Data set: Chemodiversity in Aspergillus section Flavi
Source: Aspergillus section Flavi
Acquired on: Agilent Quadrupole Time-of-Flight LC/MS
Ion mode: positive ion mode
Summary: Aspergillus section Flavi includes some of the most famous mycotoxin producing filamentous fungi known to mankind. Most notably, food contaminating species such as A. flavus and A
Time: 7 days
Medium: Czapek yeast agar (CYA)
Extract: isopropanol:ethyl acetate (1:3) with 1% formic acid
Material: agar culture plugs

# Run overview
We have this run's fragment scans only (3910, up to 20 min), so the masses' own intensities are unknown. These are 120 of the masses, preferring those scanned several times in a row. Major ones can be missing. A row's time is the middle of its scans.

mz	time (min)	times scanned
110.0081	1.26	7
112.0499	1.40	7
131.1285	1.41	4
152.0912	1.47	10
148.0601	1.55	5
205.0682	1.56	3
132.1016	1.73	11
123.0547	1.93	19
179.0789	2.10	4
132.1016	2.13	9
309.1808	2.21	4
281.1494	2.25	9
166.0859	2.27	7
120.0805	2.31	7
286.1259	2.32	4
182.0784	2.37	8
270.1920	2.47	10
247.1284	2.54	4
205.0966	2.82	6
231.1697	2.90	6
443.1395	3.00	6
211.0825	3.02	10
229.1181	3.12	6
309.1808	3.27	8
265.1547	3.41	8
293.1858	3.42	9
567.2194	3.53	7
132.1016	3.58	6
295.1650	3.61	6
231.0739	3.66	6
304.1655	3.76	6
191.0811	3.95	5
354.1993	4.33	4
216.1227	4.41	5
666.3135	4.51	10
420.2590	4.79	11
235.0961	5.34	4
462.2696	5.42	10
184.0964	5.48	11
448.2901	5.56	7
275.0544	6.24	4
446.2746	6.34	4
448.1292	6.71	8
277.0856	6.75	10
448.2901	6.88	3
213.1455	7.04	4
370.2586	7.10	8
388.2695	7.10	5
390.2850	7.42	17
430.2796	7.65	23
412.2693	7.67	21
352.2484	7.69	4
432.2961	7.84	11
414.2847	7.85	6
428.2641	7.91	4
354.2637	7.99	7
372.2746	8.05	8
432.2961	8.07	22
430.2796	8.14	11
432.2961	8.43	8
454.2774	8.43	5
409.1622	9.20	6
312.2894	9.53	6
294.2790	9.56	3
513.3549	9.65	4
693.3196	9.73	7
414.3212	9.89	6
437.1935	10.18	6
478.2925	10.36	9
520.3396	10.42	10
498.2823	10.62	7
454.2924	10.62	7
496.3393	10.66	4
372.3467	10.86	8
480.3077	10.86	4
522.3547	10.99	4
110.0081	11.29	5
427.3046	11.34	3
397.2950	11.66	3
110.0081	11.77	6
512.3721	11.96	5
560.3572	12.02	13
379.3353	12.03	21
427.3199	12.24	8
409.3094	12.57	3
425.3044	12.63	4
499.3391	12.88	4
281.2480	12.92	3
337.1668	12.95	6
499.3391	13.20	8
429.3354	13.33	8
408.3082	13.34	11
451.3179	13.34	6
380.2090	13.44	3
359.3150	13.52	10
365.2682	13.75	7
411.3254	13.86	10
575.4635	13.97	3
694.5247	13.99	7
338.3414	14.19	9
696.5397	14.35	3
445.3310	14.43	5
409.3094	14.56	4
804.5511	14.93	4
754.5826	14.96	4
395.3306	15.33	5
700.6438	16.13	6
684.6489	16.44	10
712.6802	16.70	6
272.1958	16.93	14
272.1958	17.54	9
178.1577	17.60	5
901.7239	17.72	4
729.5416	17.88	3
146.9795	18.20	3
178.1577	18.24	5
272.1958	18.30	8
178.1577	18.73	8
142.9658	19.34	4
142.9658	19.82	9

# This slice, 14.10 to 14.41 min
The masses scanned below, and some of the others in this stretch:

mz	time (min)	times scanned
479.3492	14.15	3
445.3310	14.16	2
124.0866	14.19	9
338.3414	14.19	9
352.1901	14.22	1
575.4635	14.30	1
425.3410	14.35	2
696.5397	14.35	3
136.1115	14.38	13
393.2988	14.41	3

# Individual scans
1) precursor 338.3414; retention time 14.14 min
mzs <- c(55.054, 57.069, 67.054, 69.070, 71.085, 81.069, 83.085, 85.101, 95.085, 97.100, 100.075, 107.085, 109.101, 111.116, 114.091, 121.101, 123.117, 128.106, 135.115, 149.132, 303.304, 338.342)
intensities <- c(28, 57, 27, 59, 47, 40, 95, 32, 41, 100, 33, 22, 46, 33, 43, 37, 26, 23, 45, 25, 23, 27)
Ion C22H44NO+, likely [M+H]+ of C22H43NO; structure open. (p = 0.93). Class: Fatty Acyls.
Annotated peaks:
  55.054 C4H7+
  57.069 C4H9+
  67.054 C5H7+
  69.070 C5H9+
  71.085 C5H11+
  81.069 C6H9+
  83.085 C6H11+
  85.101 C6H13+
  95.085 C7H11+
  97.100 C7H13+
  100.075 C5H10NO+
  107.085 C8H11+
  109.101 C8H13+
  111.116 C8H15+
  114.091 C6H12NO+
  121.101 C9H13+
  123.117 C9H15+
  128.106 C7H14NO+
  149.132 C11H17+
  303.304 C22H39+ loss of H2O + NH3
  338.342 C22H44NO+ precursor

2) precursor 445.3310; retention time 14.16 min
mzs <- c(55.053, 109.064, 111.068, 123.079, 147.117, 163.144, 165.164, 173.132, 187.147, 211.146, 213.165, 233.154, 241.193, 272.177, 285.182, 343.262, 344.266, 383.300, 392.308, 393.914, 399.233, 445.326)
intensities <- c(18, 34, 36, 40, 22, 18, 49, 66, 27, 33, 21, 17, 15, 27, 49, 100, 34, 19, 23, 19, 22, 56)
Fragments with one fitting formula: 173.132 C13H17+, 163.144 C7H19N2O2+.

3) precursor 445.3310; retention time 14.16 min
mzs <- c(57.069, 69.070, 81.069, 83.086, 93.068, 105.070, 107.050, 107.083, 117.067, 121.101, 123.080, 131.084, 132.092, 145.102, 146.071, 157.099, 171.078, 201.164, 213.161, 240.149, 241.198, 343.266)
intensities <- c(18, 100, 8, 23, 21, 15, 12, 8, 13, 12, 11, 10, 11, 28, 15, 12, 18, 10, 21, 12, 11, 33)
Best ion formula, uncertain: C28H45O4+. (p = 0.81).
Structure candidates for C28H44O4 [M+H]+, most likely first:
  CC(=O)OC1CCC2(C)C(CCC3C4CC5OC6(CCC(C)CO6)C(C)C5C4CCC32)C1 10%
  CC1CCC2(OC1)OC1(C)CC3C4CCC5CC(O)CCC5(C)C4CC(=O)C3(C)C1C2C 4%
  something else 86%
Annotated peaks:
  57.069 C4H9+
  69.070 C5H9+
  81.069 C6H9+
  83.086 C6H11+
  105.070 C8H9+
  121.101 C9H13+
  123.080 C8H11O+
  131.084 C10H11+
  145.102 C11H13+
  201.164 C15H21+
  240.149 C17H20O+•

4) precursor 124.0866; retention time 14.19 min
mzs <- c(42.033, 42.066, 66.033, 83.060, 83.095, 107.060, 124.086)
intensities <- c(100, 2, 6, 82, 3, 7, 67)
The ion is C6H10N3+. (p = 0.98).
Annotated peaks:
  42.033 C2H4N+ loss of C4H6N2
  66.033 C4H4N+ loss of C2H6N2
  83.060 C4H7N2+ loss of C2H3N
  107.060 C6H7N2+ loss of NH3
  124.086 C6H10N3+ precursor

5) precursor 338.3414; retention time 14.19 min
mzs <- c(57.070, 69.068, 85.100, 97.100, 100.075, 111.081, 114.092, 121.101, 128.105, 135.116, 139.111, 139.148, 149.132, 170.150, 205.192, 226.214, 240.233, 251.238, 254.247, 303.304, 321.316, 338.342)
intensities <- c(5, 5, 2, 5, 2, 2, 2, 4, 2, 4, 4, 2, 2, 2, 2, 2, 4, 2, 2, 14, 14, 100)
Ion C22H44NO+, likely [M+H]+ of C22H43NO; structure open. (p = 0.96). Class: Fatty Acyls.
Annotated peaks:
  57.070 C4H9+
  85.100 C6H13+
  97.100 C7H13+
  100.075 C5H10NO+
  111.081 C7H11O+
  114.092 C6H12NO+
  121.101 C9H13+
  135.116 C10H15+
  139.111 C9H15O+
  139.148 C10H19+
  149.132 C11H17+
  254.247 C16H32NO+ loss of C6H12
  303.304 C22H39+ loss of H2O + NH3
  321.316 C22H41O+ loss of NH3
  338.342 C22H44NO+ precursor

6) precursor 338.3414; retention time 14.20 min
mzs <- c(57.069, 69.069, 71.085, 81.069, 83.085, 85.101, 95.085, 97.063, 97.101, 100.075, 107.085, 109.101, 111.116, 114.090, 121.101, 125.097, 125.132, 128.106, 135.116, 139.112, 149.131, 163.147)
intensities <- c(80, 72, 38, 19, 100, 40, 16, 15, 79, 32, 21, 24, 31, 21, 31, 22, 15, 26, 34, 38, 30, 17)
Tentatively the lipid FA 22:1 amide (C22H43NO, [M+H]+). (p = 0.57).
Annotated peaks:
  57.069 C4H9+
  69.069 C5H9+
  71.085 C5H11+
  81.069 C6H9+
  83.085 C6H11+
  85.101 C6H13+
  95.085 C7H11+
  97.101 C7H13+
  100.075 C5H10NO+
  107.085 C8H11+
  109.101 C8H13+
  111.116 C8H15+
  114.090 C6H12NO+
  121.101 C9H13+
  125.132 C9H17+
  128.106 C7H14NO+
  135.116 C10H15+
  139.112 C9H15O+
  163.147 C12H19+

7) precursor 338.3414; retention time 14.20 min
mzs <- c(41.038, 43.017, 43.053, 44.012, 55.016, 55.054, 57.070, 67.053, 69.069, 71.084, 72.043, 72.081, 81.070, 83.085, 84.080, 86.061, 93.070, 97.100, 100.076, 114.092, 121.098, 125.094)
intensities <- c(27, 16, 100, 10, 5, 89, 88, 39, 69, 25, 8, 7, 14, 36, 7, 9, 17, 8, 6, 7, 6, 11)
Ion C22H44NO+, likely [M+H]+ of C22H43NO; structure open. (p = 0.92). Class: Fatty Acyls.
Annotated peaks:
  41.038 C3H5+
  43.017 C2H3O+
  43.053 C3H7+
  44.012 CH2NO+
  55.054 C4H7+
  57.070 C4H9+
  67.053 C5H7+
  69.069 C5H9+
  71.084 C5H11+
  72.043 C3H6NO+
  72.081 C4H10N+
  81.070 C6H9+
  83.085 C6H11+
  84.080 C5H10N+
  93.070 C7H9+
  97.100 C7H13+
  100.076 C5H10NO+
  114.092 C6H12NO+

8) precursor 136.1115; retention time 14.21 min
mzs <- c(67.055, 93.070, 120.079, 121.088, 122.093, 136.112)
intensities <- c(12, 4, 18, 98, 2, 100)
The ion is C9H14N+. (p = 1.00).
Annotated peaks:
  67.055 C5H7+ loss of C4H7N
  93.070 C7H9+ loss of C2H5N
  121.088 C8H11N+•
  136.112 C9H14N+ precursor

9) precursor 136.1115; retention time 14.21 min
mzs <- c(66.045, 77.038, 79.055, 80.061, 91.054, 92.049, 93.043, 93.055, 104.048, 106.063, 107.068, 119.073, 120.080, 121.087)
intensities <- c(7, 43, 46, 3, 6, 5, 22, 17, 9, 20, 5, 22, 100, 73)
The ion is C9H14N+. This scan alone may not settle the call.

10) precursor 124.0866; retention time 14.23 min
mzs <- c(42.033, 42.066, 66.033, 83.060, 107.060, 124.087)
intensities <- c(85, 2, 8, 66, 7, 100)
The ion is C6H10N3+. (p = 1.00).
Annotated peaks:
  42.033 C2H4N+ loss of C4H6N2
  66.033 C4H4N+ loss of C2H6N2
  83.060 C4H7N2+ loss of C2H3N
  107.060 C6H7N2+ loss of NH3
  124.087 C6H10N3+ precursor

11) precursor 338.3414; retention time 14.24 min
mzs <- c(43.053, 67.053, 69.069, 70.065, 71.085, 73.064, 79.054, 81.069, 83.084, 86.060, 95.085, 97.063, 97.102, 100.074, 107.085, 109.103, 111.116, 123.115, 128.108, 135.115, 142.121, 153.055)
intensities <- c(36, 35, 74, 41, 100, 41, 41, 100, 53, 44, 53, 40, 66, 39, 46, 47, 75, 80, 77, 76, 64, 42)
The ion is C22H44NO+. (p = 0.98).
Annotated peaks:
  43.053 C3H7+
  69.069 C5H9+
  70.065 C4H8N+
  71.085 C5H11+
  73.064 C4H9O+
  79.054 C6H7+
  81.069 C6H9+
  83.084 C6H11+
  86.060 C4H8NO+
  95.085 C7H11+
  97.102 C7H13+
  100.074 C5H10NO+
  107.085 C8H11+
  111.116 C8H15+
  142.121 C8H16NO+

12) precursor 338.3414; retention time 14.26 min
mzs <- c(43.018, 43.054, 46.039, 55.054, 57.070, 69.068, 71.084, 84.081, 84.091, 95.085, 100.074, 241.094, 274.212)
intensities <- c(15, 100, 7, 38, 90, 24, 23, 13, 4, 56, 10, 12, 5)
Ion C22H44NO+, likely [M+H]+ of C22H43NO; structure open. (p = 0.82).
Annotated peaks:
  43.018 C2H3O+
  43.054 C3H7+
  55.054 C4H7+
  57.070 C4H9+
  84.081 C5H10N+
  95.085 C7H11+
  100.074 C5H10NO+

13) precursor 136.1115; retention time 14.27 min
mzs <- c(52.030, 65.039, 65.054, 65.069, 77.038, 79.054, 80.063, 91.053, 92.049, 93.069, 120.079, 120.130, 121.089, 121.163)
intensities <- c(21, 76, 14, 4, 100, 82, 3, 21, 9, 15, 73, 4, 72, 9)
The ion is C9H14N+. (p = 1.00).
Annotated peaks:
  65.039 C5H5+ loss of C4H9N
  77.038 C6H5+ loss of C3H9N
  79.054 C6H7+ loss of C3H7N
  91.053 C7H7+ loss of C2H7N
  92.049 C6H6N+ loss of C3H8
  93.069 C7H9+ loss of C2H5N
  120.079 C8H10N+ loss of CH4
  121.089 C8H11N+•

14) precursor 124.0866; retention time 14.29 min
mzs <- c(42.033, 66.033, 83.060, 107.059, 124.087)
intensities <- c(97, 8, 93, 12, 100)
The ion is C6H10N3+. (p = 1.00).
Annotated peaks:
  42.033 C2H4N+ loss of C4H6N2
  66.033 C4H4N+ loss of C2H6N2
  83.060 C4H7N2+ loss of C2H3N
  107.059 C6H7N2+ loss of NH3
  124.087 C6H10N3+ precursor

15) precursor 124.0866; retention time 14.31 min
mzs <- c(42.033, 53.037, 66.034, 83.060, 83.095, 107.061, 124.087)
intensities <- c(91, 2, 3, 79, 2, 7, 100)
The ion is C6H10N3+. (p = 0.98).
Annotated peaks:
  42.033 C2H4N+ loss of C4H6N2
  83.060 C4H7N2+ loss of C2H3N
  107.061 C6H7N2+ loss of NH3
  124.087 C6H10N3+ precursor

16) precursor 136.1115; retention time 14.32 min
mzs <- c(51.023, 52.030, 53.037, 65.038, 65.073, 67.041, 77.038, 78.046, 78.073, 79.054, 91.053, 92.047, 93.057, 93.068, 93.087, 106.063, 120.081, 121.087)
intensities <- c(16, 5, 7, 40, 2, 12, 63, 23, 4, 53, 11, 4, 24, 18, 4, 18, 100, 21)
The ion is C9H14N+. (p = 1.00).
Annotated peaks:
  51.023 C4H3+ loss of C5H11N
  65.038 C5H5+ loss of C4H9N
  77.038 C6H5+ loss of C3H9N
  78.046 C6H6+•
  79.054 C6H7+ loss of C3H7N
  91.053 C7H7+ loss of C2H7N
  93.057 C6H7N+•
  120.081 C8H10N+ loss of CH4

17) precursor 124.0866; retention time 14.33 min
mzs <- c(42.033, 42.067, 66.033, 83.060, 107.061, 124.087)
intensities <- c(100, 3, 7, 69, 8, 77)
The ion is C6H10N3+. (p = 0.98).
Annotated peaks:
  42.033 C2H4N+ loss of C4H6N2
  66.033 C4H4N+ loss of C2H6N2
  83.060 C4H7N2+ loss of C2H3N
  107.061 C6H7N2+ loss of NH3
  124.087 C6H10N3+ precursor

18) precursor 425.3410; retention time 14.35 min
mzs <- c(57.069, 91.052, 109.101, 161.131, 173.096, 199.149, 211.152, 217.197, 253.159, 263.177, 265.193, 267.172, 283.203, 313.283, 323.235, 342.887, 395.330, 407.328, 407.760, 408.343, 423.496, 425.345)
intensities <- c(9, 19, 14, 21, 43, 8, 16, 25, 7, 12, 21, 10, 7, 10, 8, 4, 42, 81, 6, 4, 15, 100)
Neutral losses: CH2O to 395.330. Ranked ion formulas (unconfirmed): C29H45O2+ 0.96. Under C29H45O2+: fragment formulas: 407.328 C29H43O+, 395.330 C28H43O+, 323.235 C23H31O+, 253.159 C18H21O+, 173.096 C12H13O+, 161.131 C12H17+, 109.101 C8H13+, 57.069 C4H9+.

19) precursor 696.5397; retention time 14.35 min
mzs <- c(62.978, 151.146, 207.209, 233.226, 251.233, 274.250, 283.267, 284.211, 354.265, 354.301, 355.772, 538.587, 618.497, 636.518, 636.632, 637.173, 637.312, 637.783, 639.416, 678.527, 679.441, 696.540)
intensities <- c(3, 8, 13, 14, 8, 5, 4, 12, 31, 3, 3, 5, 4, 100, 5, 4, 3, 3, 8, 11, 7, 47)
Neutral losses: H2O to 678.527, C2H4O2 to 636.518.

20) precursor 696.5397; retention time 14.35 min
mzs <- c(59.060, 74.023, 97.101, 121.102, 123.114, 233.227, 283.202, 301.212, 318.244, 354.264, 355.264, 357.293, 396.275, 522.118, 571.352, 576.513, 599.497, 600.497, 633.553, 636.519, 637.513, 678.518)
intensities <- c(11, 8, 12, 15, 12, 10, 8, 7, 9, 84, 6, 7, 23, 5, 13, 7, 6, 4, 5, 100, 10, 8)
Neutral losses: C2H4O2 to 636.519. Fragments with one fitting formula: 97.101 C7H13+, 74.023 C2H4NO2+, 59.060 C2H7N2+.

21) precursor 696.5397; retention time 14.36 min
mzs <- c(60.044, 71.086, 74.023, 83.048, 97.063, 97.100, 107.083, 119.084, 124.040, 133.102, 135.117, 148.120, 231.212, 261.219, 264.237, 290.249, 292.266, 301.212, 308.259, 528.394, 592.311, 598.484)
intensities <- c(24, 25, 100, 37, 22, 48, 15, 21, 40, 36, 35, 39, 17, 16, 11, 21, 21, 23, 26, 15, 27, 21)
Fragments with one fitting formula: 74.023 C2H4NO2+, 60.044 C2H6NO+.

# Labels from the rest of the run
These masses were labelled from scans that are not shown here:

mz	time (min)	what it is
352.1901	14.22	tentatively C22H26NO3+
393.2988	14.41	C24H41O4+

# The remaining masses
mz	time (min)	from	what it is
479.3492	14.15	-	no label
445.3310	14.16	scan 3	tentatively C28H45O4+
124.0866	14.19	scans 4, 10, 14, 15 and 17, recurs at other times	C6H10N3+ (perhaps background, or a peak's tail)
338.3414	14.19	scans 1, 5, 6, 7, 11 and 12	tentatively FA 22:1 amide, C22H43NO [M+H]+, usually a lab contaminant
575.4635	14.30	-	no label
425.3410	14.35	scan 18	no label
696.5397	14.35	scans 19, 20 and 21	no label
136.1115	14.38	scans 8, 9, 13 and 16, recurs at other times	C9H14N+ (perhaps background, or a peak's tail)